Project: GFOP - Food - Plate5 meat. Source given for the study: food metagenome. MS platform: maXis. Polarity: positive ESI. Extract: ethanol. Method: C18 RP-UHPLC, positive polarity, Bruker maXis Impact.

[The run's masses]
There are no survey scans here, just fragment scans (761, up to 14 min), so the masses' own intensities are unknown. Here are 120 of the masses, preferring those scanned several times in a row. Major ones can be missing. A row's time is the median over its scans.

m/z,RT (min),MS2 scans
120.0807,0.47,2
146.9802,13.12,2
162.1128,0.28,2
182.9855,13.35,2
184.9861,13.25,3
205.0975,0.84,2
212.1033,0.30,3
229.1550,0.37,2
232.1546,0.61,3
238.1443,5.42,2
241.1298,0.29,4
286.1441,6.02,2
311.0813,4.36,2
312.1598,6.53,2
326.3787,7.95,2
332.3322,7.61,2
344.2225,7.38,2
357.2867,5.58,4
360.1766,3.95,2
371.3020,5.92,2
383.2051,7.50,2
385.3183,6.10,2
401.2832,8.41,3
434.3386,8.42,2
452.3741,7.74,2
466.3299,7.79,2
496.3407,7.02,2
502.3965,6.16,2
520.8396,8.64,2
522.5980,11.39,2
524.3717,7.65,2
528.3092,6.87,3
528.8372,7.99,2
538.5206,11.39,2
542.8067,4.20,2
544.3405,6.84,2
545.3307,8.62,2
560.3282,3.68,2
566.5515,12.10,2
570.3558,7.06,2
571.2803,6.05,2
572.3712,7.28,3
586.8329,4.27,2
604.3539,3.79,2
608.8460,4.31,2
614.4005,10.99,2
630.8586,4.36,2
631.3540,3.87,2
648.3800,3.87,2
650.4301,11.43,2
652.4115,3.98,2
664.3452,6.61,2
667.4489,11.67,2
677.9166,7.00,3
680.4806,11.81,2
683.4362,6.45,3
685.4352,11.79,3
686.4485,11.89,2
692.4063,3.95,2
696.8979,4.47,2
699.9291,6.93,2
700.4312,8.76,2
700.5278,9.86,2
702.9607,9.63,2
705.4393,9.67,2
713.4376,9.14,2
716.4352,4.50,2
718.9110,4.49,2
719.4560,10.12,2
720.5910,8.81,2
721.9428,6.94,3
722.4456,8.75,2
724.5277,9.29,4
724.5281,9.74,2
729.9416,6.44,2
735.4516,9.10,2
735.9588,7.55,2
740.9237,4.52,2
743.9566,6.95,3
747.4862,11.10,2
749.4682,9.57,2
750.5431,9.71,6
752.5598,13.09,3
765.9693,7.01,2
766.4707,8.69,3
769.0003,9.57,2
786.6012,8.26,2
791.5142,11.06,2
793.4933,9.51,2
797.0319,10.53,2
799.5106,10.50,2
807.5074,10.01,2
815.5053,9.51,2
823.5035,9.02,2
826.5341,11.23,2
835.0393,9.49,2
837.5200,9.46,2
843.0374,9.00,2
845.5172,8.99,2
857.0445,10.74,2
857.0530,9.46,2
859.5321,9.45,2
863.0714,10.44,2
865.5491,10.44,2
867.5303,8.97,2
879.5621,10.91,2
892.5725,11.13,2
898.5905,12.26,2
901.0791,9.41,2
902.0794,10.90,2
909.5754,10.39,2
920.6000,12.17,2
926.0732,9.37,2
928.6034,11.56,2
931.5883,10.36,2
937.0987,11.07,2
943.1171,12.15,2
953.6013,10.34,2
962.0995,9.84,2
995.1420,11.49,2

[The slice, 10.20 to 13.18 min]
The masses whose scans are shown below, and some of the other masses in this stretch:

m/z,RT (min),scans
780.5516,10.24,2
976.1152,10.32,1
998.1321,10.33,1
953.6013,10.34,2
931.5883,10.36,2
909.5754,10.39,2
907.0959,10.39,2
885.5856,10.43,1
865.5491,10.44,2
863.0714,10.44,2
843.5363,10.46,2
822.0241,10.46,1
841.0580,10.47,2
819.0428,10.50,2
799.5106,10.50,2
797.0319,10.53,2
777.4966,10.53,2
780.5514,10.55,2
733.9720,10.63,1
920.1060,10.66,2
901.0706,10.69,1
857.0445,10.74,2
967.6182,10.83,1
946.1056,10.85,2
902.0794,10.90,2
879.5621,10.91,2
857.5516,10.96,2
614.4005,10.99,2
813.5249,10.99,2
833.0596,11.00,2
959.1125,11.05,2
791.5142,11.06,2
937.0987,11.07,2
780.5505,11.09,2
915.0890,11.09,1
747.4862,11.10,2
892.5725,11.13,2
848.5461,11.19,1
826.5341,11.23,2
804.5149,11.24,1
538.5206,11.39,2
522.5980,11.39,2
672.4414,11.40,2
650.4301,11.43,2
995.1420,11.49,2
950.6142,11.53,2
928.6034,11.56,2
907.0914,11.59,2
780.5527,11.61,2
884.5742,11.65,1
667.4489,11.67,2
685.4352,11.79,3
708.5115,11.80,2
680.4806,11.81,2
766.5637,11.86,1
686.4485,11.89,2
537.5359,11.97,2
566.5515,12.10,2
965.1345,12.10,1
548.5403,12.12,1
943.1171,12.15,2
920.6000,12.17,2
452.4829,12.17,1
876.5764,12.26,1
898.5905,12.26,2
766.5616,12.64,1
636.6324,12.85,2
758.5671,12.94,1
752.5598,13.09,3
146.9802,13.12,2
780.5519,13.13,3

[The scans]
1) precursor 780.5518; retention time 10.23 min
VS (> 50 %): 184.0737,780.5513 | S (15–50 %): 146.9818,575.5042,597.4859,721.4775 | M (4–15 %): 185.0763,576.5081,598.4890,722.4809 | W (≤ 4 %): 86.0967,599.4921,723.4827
Ion formula probably C42H80NNaO8P+. Confidence 0.62. Likely class: Glycerophospholipids.
Peak formulas, by exact mass: 780.5513: C42H80NNaO8P+ precursor; 721.4775: C39H71NaO8P+ loss of C3H9N; 575.5042: C37H67O4+; 146.9818: C2H5NaO4P+

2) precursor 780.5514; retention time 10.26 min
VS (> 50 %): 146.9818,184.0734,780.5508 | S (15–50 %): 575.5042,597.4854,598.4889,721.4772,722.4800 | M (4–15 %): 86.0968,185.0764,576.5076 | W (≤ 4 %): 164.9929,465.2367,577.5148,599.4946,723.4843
Ion formula probably C42H80NNaO8P+. Confidence 0.62. Likely class: Glycerophospholipids.
Peak formulas, by exact mass: 780.5508: C42H80NNaO8P+ precursor; 721.4772: C39H71NaO8P+ loss of C3H9N; 575.5042: C37H67O4+; 146.9818: C2H5NaO4P+; 86.0968: C5H12N+

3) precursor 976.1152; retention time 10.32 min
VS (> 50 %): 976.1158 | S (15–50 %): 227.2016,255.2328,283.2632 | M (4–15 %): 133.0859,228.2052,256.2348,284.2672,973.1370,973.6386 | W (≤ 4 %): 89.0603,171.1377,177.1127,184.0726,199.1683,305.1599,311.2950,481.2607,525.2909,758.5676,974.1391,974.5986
Small ions: 89.0603 C4H9O2+.

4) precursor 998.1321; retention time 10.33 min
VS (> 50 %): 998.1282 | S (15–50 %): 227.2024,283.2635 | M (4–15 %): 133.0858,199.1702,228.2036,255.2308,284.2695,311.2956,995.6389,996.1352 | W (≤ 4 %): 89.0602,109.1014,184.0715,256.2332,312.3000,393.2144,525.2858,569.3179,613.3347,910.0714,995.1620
Small ions: 109.1014 C8H13+, 89.0602 C4H9O2+.

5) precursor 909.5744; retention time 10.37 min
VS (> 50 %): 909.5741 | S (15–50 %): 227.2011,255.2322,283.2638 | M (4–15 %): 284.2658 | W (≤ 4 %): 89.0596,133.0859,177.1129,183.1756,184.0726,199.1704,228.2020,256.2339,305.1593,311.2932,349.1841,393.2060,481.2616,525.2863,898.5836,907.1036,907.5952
Small ions: 89.0596 C4H9O2+.

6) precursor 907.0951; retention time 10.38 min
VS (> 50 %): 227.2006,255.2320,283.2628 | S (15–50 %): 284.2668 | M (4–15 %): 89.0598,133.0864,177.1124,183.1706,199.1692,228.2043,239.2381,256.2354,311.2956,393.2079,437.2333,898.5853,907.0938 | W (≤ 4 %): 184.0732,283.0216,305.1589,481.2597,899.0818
Small ions: 89.0598 C4H9O2+.

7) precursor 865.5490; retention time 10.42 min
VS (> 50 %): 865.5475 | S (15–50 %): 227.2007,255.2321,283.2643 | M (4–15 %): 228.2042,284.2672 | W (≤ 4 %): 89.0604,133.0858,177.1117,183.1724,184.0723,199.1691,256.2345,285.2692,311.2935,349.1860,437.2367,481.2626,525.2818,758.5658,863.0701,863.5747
Small ions: 89.0604 C4H9O2+.

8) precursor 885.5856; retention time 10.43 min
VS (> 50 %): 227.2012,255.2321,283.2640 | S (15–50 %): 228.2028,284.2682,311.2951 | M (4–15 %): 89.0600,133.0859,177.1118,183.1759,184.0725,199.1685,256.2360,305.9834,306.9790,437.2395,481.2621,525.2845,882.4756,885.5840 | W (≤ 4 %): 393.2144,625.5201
Small ions: 89.0600 C4H9O2+.

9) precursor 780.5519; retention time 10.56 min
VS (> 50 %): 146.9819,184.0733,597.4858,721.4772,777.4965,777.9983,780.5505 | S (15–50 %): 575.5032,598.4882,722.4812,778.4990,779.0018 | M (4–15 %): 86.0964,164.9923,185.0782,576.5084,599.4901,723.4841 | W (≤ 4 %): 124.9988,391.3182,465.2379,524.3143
Ion formula probably C42H80NNaO8P+. Confidence 0.62. Likely class: Glycerophospholipids.
Peak formulas, by exact mass: 780.5505: C42H80NNaO8P+ precursor; 721.4772: C39H71NaO8P+ loss of C3H9N; 164.9923: C2H7NaO5P+; 146.9819: C2H5NaO4P+; 86.0964: C5H12N+

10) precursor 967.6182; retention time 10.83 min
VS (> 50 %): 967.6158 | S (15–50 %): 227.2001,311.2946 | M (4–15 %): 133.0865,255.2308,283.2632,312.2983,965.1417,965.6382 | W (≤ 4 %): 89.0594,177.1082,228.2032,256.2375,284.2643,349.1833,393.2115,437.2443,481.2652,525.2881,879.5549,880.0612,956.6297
Small ions: 89.0594 C4H9O2+.

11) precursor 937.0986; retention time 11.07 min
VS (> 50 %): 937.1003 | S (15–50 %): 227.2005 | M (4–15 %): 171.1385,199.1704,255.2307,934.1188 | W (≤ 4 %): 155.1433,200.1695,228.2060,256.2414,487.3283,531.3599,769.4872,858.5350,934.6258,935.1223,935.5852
Small ions: 171.1385 C10H19O2+, 155.1433 C10H19O+.

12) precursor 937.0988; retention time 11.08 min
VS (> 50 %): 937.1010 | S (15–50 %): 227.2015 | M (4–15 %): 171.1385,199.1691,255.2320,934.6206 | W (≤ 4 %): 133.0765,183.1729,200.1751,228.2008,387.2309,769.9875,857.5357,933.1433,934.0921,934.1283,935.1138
Small ions: 171.1385 C10H19O2+.

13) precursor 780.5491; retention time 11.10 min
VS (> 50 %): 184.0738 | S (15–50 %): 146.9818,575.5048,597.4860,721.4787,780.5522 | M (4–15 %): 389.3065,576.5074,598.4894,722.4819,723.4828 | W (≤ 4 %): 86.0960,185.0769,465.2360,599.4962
Ion formula probably C42H80NNaO8P+. Confidence 0.62. Likely class: Glycerophospholipids.
Peak formulas, by exact mass: 780.5522: C42H80NNaO8P+ precursor; 721.4787: C39H71NaO8P+ loss of C3H9N; 575.5048: C37H67O4+; 389.3065: C25H41O3+; 146.9818: C2H5NaO4P+

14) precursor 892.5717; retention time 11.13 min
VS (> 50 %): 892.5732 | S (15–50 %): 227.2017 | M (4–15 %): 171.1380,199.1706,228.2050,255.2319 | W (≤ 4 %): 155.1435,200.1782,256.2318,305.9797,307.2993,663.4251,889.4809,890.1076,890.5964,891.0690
Small ions: 171.1380 C10H19O2+, 155.1435 C10H19O+.

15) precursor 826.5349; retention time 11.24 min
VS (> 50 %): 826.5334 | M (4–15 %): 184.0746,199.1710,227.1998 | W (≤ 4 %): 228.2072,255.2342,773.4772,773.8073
Level 3: PC 40:10 | C48H76NO8P | [M+H]+.

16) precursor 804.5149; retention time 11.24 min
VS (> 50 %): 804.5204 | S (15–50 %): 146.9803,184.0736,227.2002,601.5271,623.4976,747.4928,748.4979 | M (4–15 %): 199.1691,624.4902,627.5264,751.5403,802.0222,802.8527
Ion formula probably C43H76NNaO9P+.
Peak formulas, by exact mass: 804.5204: C43H76NNaO9P+ precursor; 747.4928: C41H73NaO8P+ loss of C2H3NO; 227.2002: C14H27O2+; 199.1691: C12H23O2+; 146.9803: C3HNO6+•

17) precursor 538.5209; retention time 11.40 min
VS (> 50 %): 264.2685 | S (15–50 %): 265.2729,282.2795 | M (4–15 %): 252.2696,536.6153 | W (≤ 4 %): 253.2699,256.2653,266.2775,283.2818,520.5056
[M+H]+ of Cer 18:1;O2/16:0, C34H67NO3 (rule-based lipid annotation).
Peak formulas, by exact mass: 282.2795: C18H36NO+; 264.2685: C18H34N+; 252.2696: C17H34N+

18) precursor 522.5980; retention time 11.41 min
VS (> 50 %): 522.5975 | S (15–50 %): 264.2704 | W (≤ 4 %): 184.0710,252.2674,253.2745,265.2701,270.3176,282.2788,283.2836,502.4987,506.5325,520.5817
Composition C36H76N+; not identified further. This scan alone may not settle the call.

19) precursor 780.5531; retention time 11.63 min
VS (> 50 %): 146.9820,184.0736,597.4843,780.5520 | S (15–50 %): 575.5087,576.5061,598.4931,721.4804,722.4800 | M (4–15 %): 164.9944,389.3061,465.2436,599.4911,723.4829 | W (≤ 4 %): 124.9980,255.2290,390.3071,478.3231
Ion formula probably C42H80NNaO8P+. Confidence 0.62. Likely class: Glycerophospholipids.
Peak formulas, by exact mass: 780.5520: C42H80NNaO8P+ precursor; 721.4804: C39H71NaO8P+ loss of C3H9N; 598.4931: C33H70NNaO4P+ loss of C9H10O4; 575.5087: C40H65NO+•; 389.3061: C25H41O3+; 146.9820: C2H5NaO4P+

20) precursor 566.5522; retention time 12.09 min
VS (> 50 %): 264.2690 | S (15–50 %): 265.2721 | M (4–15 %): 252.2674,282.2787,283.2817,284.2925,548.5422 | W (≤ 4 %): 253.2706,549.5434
Lipid: Cer 18:1;O2/18:0 (C36H71NO3, [M+H]+).
Peak formulas, by exact mass: 548.5422: C36H70NO2+ loss of H2O; 282.2787: C18H36NO+; 264.2690: C18H34N+

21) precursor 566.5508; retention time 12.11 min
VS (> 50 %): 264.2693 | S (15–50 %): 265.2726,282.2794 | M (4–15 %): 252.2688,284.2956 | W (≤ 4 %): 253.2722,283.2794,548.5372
ceramide; Cer 18:1;O2/18:0; C36H71NO3; [M+H]+.
Peak formulas, by exact mass: 284.2956: C18H38NO+; 282.2794: C18H36NO+; 264.2693: C18H34N+; 252.2688: C17H34N+

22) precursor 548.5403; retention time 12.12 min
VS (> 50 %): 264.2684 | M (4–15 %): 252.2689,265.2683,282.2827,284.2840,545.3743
Appears at about the same time as scan 20, and the two masses fit one molecule, C36H71NO3, as [M+H]+ there and [M+H-H2O]+ here. [M+H-H2O]+ of Cer 18:1;O2/18:0, C36H71NO3 (rule-based lipid annotation).
Peak formulas, by exact mass: 264.2684: C18H34N+; 252.2689: C17H34N+

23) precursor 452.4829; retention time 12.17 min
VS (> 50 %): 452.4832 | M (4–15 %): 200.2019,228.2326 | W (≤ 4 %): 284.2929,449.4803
C30H62NO+; most likely C30H61NO as [M+H]+. No structure assigned. Confidence 0.95. Likely class: Fatty Acyls.
Possible structures for C30H61NO [M+H]+ (probability): N-octadecyldodecanamide, CCCCCCCCCCCCCCCCCCNC(=O)CCCCCCCCCCC (0.45); 2-decyl-3-methylnonadecanamide, CCCCCCCCCCCCCCCCC(C)C(CCCCCCCCCC)C(N)=O (0.04); N-hexadecyltetradecanamide, CCCCCCCCCCCCCCCCNC(=O)CCCCCCCCCCCCC (0.04); something else (0.47)
Peak formulas, by exact mass: 452.4832: C30H62NO+ precursor; 228.2326: C14H30NO+; 200.2019: C12H26NO+

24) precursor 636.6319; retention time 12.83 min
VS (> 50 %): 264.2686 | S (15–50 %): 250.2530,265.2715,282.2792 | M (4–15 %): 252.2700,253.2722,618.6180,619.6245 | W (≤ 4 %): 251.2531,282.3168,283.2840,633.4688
Fragments are those of a ceramide. Mass fits Cer 18:1;O2/23:0, C41H81NO3, as [M+H]+.
Peak formulas, by exact mass: 618.6180: C41H80NO2+ loss of H2O; 282.2792: C18H36NO+; 264.2686: C18H34N+; 250.2530: C17H32N+

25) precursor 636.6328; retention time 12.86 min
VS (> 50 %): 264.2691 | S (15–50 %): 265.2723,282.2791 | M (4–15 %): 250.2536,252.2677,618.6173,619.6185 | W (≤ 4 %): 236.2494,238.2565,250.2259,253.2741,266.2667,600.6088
Fragments are those of a ceramide. Mass fits Cer 18:1;O2/23:0, C41H81NO3, as [M+H]+.
Peak formulas, by exact mass: 618.6173: C41H80NO2+ loss of H2O; 282.2791: C18H36NO+; 264.2691: C18H34N+; 250.2536: C17H32N+

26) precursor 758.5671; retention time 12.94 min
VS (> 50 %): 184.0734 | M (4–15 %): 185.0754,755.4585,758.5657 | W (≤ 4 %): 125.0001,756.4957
PC 34:2, C42H80NO8P, [M+H]+; phosphatidylcholine by its class-specific fragments.
Peak formulas, by exact mass: 758.5657: C42H81NO8P+ precursor; 184.0734: C5H15NO4P+

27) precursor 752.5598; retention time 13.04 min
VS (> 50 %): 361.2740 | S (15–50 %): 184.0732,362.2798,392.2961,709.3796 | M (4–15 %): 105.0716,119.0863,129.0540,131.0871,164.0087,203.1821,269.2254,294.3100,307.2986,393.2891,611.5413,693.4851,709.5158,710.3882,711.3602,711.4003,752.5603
Composition C43H79NO7P+; not identified further. Confidence 0.98. Likely class: Glycerophospholipids.
Peak formulas, by exact mass: 752.5603: C43H79NO7P+ precursor; 709.5158: C41H74O7P+ loss of C2H5N; 693.4851: C40H70O7P+ loss of C3H9N; 611.5413: C41H71O3+ loss of C2H8NO4P; 392.2961: C27H38NO+; 361.2740: C23H37O3+; 184.0732: C5H15NO4P+; 129.0540: C6H9O3+; 119.0863: C9H11+

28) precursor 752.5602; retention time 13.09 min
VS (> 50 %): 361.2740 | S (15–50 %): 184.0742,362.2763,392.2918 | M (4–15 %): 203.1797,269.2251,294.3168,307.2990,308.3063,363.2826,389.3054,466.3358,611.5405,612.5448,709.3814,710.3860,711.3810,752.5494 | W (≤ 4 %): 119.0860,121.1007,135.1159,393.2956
Composition C43H79NO7P+; not identified further. Confidence 1.00. Likely class: Glycerophospholipids.
Peak formulas, by exact mass: 611.5405: C41H71O3+ loss of C2H8NO4P; 392.2918: C20H43NO4P+; 389.3054: C25H41O3+; 361.2740: C23H37O3+; 307.2990: C21H39O+; 294.3168: C20H40N+; 203.1797: C15H23+; 184.0742: C5H15NO4P+

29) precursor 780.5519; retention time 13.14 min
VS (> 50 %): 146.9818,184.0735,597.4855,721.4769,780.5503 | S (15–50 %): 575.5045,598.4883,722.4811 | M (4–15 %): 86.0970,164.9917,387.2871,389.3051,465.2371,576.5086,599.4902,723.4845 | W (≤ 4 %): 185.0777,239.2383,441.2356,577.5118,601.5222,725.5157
Composition C42H80NNaO8P+; not identified further. Confidence 0.98. Likely class: Glycerophospholipids.
Peak formulas, by exact mass: 780.5503: C42H80NNaO8P+ precursor; 721.4769: C39H71NaO8P+ loss of C3H9N; 575.5045: C37H67O4+; 465.2371: C23H39NaO6P+; 389.3051: C25H41O3+; 387.2871: C23H40NaO3+; 164.9917: C2H7NaO5P+; 146.9818: C2H5NaO4P+; 86.0970: C5H12N+

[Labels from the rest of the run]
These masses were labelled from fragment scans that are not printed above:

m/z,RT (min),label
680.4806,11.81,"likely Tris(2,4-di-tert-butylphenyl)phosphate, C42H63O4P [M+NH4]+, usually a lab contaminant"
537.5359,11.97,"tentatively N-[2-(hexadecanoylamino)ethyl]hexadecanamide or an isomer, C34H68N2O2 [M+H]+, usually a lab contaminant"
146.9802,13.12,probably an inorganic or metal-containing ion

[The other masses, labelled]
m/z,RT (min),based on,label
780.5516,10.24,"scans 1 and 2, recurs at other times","tentatively C42H80NNaO8P+ (perhaps background, or a peak's tail)"
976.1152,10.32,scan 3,unknown
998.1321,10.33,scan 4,unknown
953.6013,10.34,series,"probably a PEG-type polymer or detergent, in a series 44.026 Da apart in neutral mass"
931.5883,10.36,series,"probably a PEG-type polymer or detergent, in a series 44.026 Da apart in neutral mass"
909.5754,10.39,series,"probably a PEG-type polymer or detergent, in a series 44.026 Da apart in neutral mass"
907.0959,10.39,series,"probably a PEG-type polymer or detergent, in a series 44.026 Da apart in neutral mass"
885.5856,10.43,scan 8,unknown
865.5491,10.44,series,"probably a PEG-type polymer or detergent, in a series 44.026 Da apart in neutral mass"
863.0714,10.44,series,"probably a PEG-type polymer or detergent, in a series 44.026 Da apart in neutral mass"
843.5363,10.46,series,"probably a PEG-type polymer or detergent, in a series 44.026 Da apart in neutral mass"
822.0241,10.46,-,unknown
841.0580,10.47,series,"probably a PEG-type polymer or detergent, in a series 44.026 Da apart in neutral mass"
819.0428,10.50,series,"probably a PEG-type polymer or detergent, in a series 44.026 Da apart in neutral mass"
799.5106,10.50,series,"probably a PEG-type polymer or detergent, in a series 44.026 Da apart in neutral mass"
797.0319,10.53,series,"probably a PEG-type polymer or detergent, in a series 44.026 Da apart in neutral mass"
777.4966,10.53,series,"probably a PEG-type polymer or detergent, in a series 44.026 Da apart in neutral mass"
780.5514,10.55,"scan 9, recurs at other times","tentatively C42H80NNaO8P+ (perhaps background, or a peak's tail)"
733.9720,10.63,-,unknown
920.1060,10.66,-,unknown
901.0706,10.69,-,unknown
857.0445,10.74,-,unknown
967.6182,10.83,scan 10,unknown
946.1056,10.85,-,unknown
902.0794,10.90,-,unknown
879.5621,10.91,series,"probably a PEG-type polymer or detergent, in a series 44.026 Da apart in neutral mass"
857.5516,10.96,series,"probably a PEG-type polymer or detergent, in a series 44.026 Da apart in neutral mass"
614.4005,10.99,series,"probably a PEG-type polymer or detergent, in a series 44.026 Da apart in neutral mass"
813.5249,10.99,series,"probably a PEG-type polymer or detergent, in a series 44.026 Da apart in neutral mass"
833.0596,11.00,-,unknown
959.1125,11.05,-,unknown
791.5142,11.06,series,"probably a PEG-type polymer or detergent, in a series 44.026 Da apart in neutral mass"
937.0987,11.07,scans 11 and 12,unknown
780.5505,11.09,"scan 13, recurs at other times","tentatively C42H80NNaO8P+ (perhaps background, or a peak's tail)"
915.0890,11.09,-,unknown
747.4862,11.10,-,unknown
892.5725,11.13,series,"probably a PEG-type polymer or detergent, in a series 44.026 Da apart in neutral mass"
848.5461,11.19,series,"probably a PEG-type polymer or detergent, in a series 44.026 Da apart in neutral mass"
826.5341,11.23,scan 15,"PC 40:10, C48H76NO8P [M+H]+, though it lies in a PEG-type series"
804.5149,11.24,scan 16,tentatively C43H76NNaO9P+
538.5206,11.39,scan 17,"Cer 18:1;O2/16:0, C34H67NO3 [M+H]+"
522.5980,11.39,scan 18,probably C36H76N+
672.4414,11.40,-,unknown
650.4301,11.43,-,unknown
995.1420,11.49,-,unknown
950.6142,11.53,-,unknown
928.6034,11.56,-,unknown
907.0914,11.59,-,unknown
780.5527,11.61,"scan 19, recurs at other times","tentatively C42H80NNaO8P+ (perhaps background, or a peak's tail)"
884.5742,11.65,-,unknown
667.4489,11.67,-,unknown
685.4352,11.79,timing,"probably [M+Na]+ of the molecule that gives 680.4806 (likely Tris(2,4-di-tert-butylphenyl)phosphate), usually a lab contaminant"
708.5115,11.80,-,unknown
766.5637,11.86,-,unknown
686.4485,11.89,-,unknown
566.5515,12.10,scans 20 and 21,"Cer 18:1;O2/18:0, C36H71NO3 [M+H]+"
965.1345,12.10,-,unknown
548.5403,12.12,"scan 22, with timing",probably [M+H-H2O]+ of the molecule that gives 566.5515 (Cer 18:1;O2/18:0)
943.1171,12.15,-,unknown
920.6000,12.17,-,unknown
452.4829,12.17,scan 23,probably C30H61NO [M+H]+
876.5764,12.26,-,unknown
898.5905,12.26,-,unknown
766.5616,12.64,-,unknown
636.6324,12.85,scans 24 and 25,"Cer 18:1;O2/23:0, C41H81NO3 [M+H]+"
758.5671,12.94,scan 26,"PC 34:2, C42H80NO8P [M+H]+"
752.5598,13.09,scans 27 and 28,C43H79NO7P+
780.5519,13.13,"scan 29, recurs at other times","C42H80NNaO8P+ (perhaps background, or a peak's tail)"

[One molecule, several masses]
- At 11.81 min, 2 masses probably come from one molecule, likely Tris(2,4-di-tert-butylphenyl)phosphate (C42H63O4P), usually a lab contaminant: 680.4806 [M+NH4]+ and 685.4352 [M+Na]+.
- At 12.10 min, 2 masses probably come from one molecule, Cer 18:1;O2/18:0 (C36H71NO3): 566.5515 [M+H]+ and 548.5403 [M+H-H2O]+.